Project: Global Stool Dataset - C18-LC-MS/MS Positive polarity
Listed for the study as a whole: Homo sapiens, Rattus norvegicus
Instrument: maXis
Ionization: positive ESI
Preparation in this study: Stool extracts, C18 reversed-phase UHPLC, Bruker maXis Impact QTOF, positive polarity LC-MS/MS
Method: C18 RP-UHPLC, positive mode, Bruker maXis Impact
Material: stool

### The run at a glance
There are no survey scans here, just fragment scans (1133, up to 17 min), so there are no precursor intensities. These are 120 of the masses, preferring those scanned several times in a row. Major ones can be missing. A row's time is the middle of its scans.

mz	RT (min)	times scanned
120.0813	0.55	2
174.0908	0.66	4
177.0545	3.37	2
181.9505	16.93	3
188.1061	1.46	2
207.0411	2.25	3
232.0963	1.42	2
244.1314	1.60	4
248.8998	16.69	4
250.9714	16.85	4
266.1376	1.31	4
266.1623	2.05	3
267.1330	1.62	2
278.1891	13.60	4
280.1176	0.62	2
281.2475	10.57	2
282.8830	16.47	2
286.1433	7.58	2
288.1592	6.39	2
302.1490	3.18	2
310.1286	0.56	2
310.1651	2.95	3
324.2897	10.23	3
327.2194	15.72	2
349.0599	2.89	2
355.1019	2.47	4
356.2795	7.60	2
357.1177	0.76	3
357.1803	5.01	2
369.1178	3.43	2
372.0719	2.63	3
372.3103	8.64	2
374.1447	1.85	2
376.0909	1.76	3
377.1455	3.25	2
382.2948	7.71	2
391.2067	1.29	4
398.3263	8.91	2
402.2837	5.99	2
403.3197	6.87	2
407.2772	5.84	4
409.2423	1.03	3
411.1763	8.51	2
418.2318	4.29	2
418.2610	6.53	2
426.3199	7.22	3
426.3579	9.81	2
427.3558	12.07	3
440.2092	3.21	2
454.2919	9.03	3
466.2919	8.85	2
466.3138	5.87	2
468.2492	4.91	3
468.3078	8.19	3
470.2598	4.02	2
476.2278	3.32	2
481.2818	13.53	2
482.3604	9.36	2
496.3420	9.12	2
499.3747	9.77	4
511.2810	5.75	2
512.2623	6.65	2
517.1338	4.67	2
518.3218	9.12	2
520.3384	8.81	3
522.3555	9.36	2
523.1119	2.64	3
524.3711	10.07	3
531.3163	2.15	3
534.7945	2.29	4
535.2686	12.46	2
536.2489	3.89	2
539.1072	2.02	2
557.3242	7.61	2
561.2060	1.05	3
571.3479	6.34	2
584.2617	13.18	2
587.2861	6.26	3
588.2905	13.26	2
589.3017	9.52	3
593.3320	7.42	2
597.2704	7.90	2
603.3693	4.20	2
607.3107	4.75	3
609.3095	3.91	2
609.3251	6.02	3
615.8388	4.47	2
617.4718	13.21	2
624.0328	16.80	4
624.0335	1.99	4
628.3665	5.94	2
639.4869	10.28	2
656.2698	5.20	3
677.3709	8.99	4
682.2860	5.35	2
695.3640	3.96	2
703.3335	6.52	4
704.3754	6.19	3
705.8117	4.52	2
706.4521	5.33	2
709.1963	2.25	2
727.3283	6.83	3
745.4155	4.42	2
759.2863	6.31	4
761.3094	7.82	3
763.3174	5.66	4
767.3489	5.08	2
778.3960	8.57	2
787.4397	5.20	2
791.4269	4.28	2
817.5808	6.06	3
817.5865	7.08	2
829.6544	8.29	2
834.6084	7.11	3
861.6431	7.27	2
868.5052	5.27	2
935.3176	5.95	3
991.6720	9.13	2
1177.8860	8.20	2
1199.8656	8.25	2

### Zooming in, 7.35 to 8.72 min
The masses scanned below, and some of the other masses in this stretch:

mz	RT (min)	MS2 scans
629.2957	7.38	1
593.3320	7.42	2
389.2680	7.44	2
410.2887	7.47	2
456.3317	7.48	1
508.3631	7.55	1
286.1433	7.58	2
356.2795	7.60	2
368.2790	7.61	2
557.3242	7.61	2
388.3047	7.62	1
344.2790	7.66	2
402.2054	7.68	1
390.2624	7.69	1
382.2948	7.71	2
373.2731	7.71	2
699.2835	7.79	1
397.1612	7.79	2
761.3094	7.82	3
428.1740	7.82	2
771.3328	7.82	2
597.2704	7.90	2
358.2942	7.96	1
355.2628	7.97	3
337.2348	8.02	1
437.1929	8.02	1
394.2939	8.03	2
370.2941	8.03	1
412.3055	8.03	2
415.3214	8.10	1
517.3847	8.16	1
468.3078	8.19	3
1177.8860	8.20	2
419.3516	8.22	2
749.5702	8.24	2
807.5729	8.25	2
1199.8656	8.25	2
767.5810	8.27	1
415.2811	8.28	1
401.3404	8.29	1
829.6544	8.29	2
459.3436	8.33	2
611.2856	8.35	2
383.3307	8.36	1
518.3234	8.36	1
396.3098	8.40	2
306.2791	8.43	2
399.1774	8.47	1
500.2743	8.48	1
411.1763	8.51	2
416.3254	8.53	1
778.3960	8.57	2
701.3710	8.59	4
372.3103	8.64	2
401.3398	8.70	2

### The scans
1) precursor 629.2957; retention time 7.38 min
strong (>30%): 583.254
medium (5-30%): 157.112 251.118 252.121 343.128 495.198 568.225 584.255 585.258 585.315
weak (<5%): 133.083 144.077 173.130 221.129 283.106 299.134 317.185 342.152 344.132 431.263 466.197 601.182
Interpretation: Best ion formula, uncertain: C35H41N4O7+. A better scan would help confirm this.

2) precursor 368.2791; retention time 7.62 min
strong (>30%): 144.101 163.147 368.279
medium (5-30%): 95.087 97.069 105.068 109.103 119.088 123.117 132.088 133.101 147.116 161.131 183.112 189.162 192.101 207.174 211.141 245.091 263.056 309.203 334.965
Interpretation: Composition C21H38NO4+; not identified further.

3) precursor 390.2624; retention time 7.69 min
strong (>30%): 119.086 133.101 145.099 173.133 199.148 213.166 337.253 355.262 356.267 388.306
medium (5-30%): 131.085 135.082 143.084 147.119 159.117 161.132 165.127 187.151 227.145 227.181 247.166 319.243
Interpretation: Best ion formula, uncertain: C21H37NNaO4+. Another ion of the same compound would help confirm this.

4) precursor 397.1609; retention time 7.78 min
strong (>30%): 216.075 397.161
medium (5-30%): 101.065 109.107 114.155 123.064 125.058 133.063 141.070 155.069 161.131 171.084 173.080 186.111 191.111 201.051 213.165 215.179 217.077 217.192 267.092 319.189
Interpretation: [M+Na]+ of C21H26O6; best candidate, uncertain: C=CCc1cc(OC)c(OC(C)C(O)c2ccc(O)c(OC)c2)c(OC)c1.
Candidates for C21H26O6 [M+Na]+, with the chance of each: 0.56 C=CCc1cc(OC)c(OC(C)C(O)c2ccc(O)c(OC)c2)c(OC)c1 | 0.44 other

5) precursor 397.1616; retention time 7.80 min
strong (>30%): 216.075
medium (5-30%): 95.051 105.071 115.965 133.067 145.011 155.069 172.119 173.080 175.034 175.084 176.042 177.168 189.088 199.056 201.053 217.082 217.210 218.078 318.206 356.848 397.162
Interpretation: [M+Na]+ of C21H26O6; best candidate, uncertain: C=CCc1cc(OC)c(OC(C)C(O)c2ccc(O)c(OC)c2)c(OC)c1.
Candidates for C21H26O6 [M+Na]+, with the chance of each: 0.56 C=CCc1cc(OC)c(OC(C)C(O)c2ccc(O)c(OC)c2)c(OC)c1 | 0.10 C=CCc1cc(OC)c(OC(C)C(O)c2cc(O)cc(OC)c2)c(OC)c1 | 0.34 other

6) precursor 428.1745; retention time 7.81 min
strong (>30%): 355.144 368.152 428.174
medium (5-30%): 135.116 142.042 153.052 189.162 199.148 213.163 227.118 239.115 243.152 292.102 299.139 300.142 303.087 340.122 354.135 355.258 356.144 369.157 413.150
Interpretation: Losses from the precursor: C2H4O2 to 368.152. Small ions: 135.116 C10H15+.

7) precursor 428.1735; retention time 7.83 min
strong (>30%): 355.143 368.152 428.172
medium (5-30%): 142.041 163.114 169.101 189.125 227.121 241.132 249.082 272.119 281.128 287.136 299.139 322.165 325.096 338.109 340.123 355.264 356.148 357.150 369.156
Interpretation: Losses from the precursor: C2H4O2 to 368.152. Small ions: 169.101 C13H13+.

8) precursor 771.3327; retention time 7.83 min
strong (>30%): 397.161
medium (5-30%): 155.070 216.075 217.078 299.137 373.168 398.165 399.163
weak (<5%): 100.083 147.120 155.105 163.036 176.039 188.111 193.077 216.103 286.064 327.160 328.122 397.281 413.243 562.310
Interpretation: Appears at about the same time as scan 4, and the two masses fit one molecule, C21H26O6, as [M+Na]+ there and [2M+Na]+ here. That would make the ion C42H52NaO12+.

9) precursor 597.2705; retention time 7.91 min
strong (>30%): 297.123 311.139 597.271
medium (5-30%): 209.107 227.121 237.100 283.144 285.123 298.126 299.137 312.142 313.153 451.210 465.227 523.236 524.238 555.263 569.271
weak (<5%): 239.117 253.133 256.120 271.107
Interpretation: Ion C34H37N4O6+, likely [M+H]+ of C34H36N4O6; structure open. Likely class: Tetrapyrroles and derivatives.
Candidates for C34H36N4O6 [M+H]+, with the chance of each: 0.05 C=CC1=C(C)C(C=c2[nH]c(=Cc3[nH]c(C=C4NC(=O)C(C)=C4C=C)c(C)c3CCC(=O)O)c(CCC(=O)OC)c2C)=NC1=O (in silico) | 0.05 C=CC1=C(C)C(C=c2[nH]c(=Cc3[nH]c(C=C4NC(=O)C(C)=C4C=C)c(C)c3CCC(=O)OC)c(CCC(=O)O)c2C)=NC1=O (in silico) | 0.90 other

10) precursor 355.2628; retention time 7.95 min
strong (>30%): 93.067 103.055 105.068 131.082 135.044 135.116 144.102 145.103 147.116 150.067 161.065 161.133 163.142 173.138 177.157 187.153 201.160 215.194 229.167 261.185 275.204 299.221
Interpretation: Best ion formula, uncertain: C24H35O2+. Some main peaks are unassigned, so the spectrum may be mixed.

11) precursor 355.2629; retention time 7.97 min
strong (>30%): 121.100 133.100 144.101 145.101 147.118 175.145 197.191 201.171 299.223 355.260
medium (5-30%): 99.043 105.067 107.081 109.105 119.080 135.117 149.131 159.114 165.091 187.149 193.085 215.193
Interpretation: Best ion formula, uncertain: C24H35O2+. Some main peaks are unassigned, so the spectrum may be mixed.

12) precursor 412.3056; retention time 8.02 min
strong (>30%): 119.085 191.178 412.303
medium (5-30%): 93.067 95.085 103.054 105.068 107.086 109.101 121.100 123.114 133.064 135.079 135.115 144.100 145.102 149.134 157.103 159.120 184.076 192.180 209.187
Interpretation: Ion C23H42NO5+, likely [M+H]+ of C23H41NO5; structure open.

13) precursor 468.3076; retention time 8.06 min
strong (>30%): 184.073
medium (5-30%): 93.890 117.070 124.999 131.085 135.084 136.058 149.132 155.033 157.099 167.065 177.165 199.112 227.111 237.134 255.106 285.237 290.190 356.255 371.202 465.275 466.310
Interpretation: Best ion formula, uncertain: C22H47NO7P+. Likely class: Glycerophospholipids.

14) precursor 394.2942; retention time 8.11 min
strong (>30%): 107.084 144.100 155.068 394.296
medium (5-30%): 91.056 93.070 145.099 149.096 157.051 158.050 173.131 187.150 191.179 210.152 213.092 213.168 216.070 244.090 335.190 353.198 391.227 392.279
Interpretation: Best ion formula, uncertain: C23H40NO4+. A better scan would help confirm this. Some main peaks are unassigned, so the spectrum may be mixed.

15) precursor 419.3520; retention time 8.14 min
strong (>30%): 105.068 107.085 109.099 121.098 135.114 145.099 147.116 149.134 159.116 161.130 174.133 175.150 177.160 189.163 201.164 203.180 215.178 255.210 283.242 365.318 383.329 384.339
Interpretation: Composition C27H47O3+; not identified further. A better scan would help confirm this. Some main peaks are unassigned, so the spectrum may be mixed.

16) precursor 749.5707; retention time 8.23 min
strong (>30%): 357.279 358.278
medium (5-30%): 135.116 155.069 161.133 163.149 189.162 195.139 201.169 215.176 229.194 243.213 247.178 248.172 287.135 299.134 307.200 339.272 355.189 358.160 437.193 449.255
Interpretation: Best ion formula, uncertain: C48H77O6+. A better scan would help confirm this.

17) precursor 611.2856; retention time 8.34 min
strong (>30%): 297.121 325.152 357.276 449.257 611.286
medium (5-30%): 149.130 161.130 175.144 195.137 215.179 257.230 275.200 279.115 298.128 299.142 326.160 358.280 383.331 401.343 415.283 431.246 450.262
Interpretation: Unassigned.

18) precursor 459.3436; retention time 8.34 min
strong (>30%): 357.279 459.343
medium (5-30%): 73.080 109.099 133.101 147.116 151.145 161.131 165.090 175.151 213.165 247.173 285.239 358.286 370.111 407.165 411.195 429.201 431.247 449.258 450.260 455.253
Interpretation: Small ions: 147.116 C11H15+, 133.101 C10H13+.

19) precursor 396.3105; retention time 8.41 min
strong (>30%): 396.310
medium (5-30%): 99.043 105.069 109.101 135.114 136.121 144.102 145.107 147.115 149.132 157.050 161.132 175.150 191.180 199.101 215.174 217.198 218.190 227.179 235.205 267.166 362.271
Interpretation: Composition C23H42NO4+; not identified further.

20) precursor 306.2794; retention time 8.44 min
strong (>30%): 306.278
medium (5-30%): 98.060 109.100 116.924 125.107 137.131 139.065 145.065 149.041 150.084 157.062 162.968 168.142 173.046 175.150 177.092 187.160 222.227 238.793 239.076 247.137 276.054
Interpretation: Best ion formula, uncertain: C20H36NO+.

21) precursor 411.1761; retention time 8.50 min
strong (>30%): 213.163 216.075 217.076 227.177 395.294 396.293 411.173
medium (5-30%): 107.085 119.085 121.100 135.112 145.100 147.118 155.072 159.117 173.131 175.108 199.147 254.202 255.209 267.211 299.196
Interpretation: Best ion formula, uncertain: C22H28NaO6+. A better scan would help confirm this.
Candidates for C22H28O6 [M+Na]+, with the chance of each: 0.15 C=CCc1cc(OC)c(OC(C)C(O)c2ccc(OC)c(OC)c2)c(OC)c1 | 0.10 C=CCc1cc(OC)c(OC(C)C(OC)c2ccc(O)c(OC)c2)c(OC)c1 | 0.75 other

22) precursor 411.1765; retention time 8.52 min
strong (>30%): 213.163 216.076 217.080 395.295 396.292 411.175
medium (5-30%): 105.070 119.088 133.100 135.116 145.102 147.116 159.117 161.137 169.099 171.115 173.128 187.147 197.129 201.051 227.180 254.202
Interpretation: Best ion formula, uncertain: C22H28NaO6+.

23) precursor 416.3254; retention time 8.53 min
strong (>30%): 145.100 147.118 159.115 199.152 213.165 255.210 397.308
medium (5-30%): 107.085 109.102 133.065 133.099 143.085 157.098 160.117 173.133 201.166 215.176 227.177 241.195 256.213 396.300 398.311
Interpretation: Best ion formula, uncertain: C27H43O3+. What was isolated is the M+1 isotope of that ion.

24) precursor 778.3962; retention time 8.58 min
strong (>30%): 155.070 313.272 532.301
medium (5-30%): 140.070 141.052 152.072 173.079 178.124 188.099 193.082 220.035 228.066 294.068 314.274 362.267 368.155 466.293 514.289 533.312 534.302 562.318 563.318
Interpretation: Unassigned.

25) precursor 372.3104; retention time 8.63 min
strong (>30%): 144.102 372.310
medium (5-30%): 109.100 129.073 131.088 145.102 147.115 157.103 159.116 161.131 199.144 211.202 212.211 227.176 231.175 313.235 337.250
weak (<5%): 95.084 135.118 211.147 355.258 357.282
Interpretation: Composition C21H42NO4+; not identified further.

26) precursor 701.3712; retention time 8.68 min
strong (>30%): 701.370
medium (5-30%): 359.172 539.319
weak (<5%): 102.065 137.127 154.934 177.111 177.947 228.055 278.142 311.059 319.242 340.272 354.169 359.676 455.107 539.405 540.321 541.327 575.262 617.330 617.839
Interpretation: Losses from the precursor: C6H10O5 to 539.319. Small ions: 102.065 C3H8N3O+.

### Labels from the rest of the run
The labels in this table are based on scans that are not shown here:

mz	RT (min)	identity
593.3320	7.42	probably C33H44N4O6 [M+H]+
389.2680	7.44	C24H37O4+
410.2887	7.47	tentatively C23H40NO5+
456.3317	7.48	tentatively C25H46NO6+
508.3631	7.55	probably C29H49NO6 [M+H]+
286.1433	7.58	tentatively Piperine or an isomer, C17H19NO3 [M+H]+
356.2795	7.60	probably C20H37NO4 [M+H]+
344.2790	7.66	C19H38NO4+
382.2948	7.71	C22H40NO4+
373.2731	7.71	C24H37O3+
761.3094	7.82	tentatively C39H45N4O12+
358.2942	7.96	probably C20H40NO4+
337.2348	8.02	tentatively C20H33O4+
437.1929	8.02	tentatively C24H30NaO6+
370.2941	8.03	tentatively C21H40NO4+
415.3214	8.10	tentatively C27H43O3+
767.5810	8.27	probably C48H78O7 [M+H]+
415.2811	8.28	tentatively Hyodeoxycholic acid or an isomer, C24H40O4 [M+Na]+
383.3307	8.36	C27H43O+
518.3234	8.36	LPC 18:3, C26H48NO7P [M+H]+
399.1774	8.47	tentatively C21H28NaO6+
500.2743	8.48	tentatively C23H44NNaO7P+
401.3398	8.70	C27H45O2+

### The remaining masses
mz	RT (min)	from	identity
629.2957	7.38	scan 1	tentatively C35H41N4O7+
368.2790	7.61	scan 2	probably C21H38NO4+
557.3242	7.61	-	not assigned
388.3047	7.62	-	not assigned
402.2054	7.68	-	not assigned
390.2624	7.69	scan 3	tentatively C21H37NNaO4+
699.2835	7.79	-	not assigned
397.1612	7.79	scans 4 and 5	tentatively C=CCc1cc(OC)c(OC(C)C(O)c2ccc(O)c(OC)c2)c(OC)c1, C21H26O6 [M+Na]+
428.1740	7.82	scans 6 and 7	not assigned
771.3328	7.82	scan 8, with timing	probably [2M+Na]+ of the molecule that gives 397.1612 (C21H26O6)
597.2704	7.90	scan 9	probably C34H36N4O6 [M+H]+
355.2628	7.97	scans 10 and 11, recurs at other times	tentatively C24H35O2+ (the spectrum may be mixed) (perhaps background, or a peak's tail)
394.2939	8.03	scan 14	tentatively C23H40NO4+ (the spectrum may be mixed)
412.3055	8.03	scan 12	probably C23H41NO5 [M+H]+
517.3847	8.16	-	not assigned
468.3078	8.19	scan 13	tentatively C22H47NO7P+
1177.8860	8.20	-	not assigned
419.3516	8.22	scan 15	probably C27H47O3+ (the spectrum may be mixed)
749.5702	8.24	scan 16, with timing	probably [M+H-H2O]+ of the molecule that gives 767.5810 (C48H78O7)
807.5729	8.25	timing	probably [2M+Na]+ of the molecule that gives 415.2811 (tentatively Hyodeoxycholic acid or an isomer)
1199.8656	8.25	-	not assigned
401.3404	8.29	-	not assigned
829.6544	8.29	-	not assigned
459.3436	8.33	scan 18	not assigned
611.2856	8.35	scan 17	not assigned
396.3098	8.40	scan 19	probably C23H42NO4+
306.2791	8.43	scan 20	tentatively C20H36NO+
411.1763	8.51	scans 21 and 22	tentatively C22H28NaO6+
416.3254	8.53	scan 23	perhaps an isotope peak of C27H43O3+
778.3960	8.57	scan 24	not assigned
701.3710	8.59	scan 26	not assigned
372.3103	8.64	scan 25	probably C21H42NO4+

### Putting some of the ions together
- At 7.79 min, 2 masses probably come from one molecule, tentatively C=CCc1cc(OC)c(OC(C)C(O)c2ccc(O)c(OC)c2)c(OC)c1 (C21H26O6): 397.1612 [M+Na]+ and 771.3328 [2M+Na]+.
- At 8.27 min, 2 masses probably come from one molecule, C48H78O7: 767.5810 [M+H]+ and 749.5702 [M+H-H2O]+.
- At 8.28 min, 2 masses probably come from one molecule, tentatively Hyodeoxycholic acid or an isomer (C24H40O4): 415.2811 [M+Na]+ and 807.5729 [2M+Na]+.